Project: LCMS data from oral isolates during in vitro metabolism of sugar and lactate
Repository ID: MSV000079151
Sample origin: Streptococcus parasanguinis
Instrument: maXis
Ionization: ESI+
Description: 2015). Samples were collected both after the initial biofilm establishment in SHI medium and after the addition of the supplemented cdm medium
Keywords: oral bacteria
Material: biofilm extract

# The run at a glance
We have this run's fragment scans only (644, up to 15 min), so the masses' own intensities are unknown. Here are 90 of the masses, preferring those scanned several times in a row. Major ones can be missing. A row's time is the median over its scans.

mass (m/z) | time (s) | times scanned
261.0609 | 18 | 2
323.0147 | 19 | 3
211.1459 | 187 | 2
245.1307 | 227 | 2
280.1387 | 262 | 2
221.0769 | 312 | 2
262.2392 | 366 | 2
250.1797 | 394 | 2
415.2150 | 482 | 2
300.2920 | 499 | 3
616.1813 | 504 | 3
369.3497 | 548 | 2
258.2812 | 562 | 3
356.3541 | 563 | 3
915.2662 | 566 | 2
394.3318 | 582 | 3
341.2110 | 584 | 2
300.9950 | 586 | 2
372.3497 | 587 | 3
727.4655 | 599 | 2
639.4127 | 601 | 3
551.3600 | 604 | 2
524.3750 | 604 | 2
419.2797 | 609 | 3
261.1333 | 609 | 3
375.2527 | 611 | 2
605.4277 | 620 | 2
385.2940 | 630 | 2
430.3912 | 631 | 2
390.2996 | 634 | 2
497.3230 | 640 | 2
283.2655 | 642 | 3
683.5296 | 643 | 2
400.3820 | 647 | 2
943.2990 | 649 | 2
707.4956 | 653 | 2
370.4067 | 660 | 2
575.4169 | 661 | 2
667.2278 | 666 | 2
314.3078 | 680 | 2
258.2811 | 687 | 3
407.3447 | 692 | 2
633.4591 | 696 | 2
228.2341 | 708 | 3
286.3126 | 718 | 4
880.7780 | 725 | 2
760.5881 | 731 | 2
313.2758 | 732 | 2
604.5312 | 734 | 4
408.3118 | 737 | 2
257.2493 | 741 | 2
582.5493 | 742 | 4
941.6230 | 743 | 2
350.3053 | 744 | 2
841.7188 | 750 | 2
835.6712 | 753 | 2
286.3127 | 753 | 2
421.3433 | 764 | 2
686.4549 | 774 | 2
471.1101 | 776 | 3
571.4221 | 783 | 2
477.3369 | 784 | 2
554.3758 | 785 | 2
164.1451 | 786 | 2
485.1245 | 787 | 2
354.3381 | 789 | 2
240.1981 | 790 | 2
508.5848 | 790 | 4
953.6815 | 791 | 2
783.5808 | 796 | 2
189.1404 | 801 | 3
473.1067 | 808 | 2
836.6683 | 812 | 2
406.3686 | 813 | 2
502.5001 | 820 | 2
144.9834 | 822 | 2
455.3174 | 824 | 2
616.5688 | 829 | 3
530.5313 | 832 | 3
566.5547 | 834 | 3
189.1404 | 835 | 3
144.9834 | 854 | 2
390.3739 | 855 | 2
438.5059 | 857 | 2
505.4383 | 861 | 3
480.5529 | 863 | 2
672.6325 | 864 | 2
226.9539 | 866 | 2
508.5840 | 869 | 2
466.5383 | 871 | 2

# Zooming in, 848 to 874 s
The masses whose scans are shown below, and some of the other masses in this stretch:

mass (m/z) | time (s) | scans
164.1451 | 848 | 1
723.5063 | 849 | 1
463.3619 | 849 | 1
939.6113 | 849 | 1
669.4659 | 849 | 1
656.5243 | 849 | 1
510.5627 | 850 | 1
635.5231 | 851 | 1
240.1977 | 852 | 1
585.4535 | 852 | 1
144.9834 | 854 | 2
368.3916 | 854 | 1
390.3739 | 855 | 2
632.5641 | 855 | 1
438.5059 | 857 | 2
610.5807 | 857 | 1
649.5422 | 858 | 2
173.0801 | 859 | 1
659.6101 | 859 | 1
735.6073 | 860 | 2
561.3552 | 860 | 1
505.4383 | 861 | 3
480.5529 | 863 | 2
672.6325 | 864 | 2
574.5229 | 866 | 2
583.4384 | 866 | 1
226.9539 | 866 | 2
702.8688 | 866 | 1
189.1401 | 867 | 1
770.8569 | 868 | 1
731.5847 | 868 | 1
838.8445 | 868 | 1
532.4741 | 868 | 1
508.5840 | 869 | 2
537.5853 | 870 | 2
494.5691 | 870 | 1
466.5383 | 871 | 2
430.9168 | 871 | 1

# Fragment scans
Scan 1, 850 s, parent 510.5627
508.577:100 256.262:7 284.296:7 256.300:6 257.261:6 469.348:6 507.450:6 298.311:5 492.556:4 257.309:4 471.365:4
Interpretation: The ion is C34H72NO+. This scan alone may not settle the call. Much of the strong signal is not assigned to this ion.

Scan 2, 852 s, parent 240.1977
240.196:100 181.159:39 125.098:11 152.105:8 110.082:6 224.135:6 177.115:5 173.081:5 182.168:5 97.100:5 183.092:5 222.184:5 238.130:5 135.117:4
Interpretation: Tentative composition C14H26NO2+. This scan alone may not settle the call.
Fragment ions:
  97.100: C7H13+
  135.117: C10H15+
  181.159: C12H21O+
  222.184: C14H24NO+
  240.196: C14H26NO2+ precursor

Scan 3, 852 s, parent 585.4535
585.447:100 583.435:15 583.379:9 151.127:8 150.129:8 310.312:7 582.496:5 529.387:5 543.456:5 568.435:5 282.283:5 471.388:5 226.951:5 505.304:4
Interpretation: Precursor loses C4H8 to 529.387. By mass alone: 150.129 C10H16N+. No confident formula. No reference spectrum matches.

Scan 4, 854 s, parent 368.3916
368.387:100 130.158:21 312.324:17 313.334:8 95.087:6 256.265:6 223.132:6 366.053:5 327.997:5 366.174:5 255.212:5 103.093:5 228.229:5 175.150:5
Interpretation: Tentative composition C24H50NO+. This scan alone may not settle the call.

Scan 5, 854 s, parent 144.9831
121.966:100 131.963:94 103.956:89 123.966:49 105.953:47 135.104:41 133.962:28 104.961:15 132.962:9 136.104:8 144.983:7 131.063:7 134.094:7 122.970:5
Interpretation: Reads as inorganic or metal-containing ion.

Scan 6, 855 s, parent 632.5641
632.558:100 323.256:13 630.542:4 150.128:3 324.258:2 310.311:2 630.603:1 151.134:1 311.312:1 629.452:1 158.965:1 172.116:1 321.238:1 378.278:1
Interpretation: Likely the lipid Cer 38:1;O3 (C38H75NO4, [M+Na]+). This ion alone may not settle the call.
Fragment ions:
  150.128: C10H16N+
  310.311: C20H40NO+
  632.558: C38H75NNaO4+ precursor

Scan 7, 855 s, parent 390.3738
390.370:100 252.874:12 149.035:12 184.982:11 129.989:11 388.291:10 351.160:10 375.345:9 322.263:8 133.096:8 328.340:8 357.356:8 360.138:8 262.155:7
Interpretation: Tentative composition C24H49NNaO+. This ion alone may not settle the call.

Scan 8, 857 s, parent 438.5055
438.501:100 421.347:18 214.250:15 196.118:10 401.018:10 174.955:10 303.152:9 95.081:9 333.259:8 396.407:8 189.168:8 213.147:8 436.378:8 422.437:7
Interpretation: Tentative composition C30H64N+. This scan alone may not settle the call.

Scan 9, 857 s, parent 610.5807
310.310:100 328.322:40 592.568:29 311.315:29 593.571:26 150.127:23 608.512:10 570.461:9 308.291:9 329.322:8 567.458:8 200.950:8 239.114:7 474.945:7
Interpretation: Elutes with scan 6, and together they fit one molecule, C38H75NO4, as [M+Na]+ there and [M+H]+ here. So this ion is probably C38H76NO4+.
Fragment ions:
  150.127: C10H16N+
  308.291: C20H38NO+
  310.310: C20H40NO+
  328.322: C20H42NO2+
  592.568: C38H74NO3+

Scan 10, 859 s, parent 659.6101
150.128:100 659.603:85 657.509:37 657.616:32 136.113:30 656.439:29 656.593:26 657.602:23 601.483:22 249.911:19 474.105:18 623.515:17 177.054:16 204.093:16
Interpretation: By mass alone: 150.128 C10H16N+, 136.113 C9H14N+. No confident formula. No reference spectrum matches.

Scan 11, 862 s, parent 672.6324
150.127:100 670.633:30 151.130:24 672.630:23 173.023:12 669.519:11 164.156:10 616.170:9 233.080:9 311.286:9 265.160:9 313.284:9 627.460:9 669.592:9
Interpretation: A weak lead: Cer 42:1;O2, C42H83NO3, [M+Na]+. This ion alone may not settle the call.
Fragment ions:
  150.127: C10H16N+
  672.630: C42H83NNaO3+ precursor

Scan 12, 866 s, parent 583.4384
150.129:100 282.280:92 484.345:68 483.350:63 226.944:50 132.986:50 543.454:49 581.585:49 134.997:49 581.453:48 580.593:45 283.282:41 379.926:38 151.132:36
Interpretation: By mass alone: 150.129 C10H16N+. No confident formula. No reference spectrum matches.

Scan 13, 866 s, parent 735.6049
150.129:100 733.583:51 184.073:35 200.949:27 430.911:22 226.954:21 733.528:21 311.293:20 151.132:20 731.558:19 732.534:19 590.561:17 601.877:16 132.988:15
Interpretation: A weak lead: PC O-32:1, C40H80NO7P, [M+NH4]+.

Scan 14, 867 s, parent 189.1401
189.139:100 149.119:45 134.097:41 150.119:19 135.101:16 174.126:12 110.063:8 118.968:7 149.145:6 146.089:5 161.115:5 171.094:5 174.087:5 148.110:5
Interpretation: The ion is C12H17N2+. This scan alone may not settle the call.

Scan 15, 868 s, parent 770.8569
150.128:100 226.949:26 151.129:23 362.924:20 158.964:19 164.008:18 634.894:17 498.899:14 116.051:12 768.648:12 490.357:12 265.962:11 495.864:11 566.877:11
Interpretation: By mass alone: 150.128 C10H16N+. No confident formula. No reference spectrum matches.

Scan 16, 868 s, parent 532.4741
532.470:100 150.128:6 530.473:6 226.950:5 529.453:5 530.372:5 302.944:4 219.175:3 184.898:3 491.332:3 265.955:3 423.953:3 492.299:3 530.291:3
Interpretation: Tentative composition C32H63NNaO3+. This ion alone may not settle the call.

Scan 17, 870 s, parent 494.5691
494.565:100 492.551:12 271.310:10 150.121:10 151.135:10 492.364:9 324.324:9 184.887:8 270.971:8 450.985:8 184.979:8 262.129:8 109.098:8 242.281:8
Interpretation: Tentative composition C34H72N+.

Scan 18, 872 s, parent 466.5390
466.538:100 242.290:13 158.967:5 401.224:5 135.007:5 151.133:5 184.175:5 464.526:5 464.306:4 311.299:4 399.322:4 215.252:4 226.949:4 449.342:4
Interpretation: Tentative composition C32H68N+. This scan alone may not settle the call.

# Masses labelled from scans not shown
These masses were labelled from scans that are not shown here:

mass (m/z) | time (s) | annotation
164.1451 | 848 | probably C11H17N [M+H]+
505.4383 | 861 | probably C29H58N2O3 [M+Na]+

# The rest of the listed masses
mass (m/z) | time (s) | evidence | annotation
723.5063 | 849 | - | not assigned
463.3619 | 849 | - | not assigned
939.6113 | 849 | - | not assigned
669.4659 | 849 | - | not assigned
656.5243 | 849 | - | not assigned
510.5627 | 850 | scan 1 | probably C34H72NO+ (the spectrum may be mixed)
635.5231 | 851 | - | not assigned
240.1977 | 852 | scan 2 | tentatively C14H26NO2+
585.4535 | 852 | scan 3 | not assigned
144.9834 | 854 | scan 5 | probably an inorganic or metal-containing ion
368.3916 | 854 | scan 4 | tentatively C24H50NO+
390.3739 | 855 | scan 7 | tentatively C24H49NNaO+
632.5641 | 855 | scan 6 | likely Cer 38:1;O3, C38H75NO4 [M+Na]+
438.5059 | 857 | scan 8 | tentatively C30H64N+
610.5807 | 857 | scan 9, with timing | probably [M+H]+ of the molecule that gives 632.5641 (likely Cer 38:1;O3)
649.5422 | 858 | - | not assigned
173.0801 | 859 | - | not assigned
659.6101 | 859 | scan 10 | not assigned
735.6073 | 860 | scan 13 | tentatively PC O-32:1, C40H80NO7P [M+NH4]+
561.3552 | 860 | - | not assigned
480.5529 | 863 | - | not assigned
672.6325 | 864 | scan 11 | tentatively Cer 42:1;O2, C42H83NO3 [M+Na]+
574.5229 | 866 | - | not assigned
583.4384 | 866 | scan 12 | not assigned
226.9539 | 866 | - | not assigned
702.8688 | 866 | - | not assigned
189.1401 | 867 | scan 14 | probably C12H17N2+
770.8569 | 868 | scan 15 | not assigned
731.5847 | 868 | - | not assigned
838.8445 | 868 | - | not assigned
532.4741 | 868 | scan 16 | tentatively C32H63NNaO3+
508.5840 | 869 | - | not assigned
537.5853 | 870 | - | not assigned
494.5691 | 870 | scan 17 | tentatively C34H72N+
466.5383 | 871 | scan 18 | tentatively C32H68N+
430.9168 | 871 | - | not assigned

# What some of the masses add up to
- At 855 s, 2 masses probably come from one molecule, likely Cer 38:1;O3 (C38H75NO4): 632.5641 [M+Na]+ and 610.5807 [M+H]+.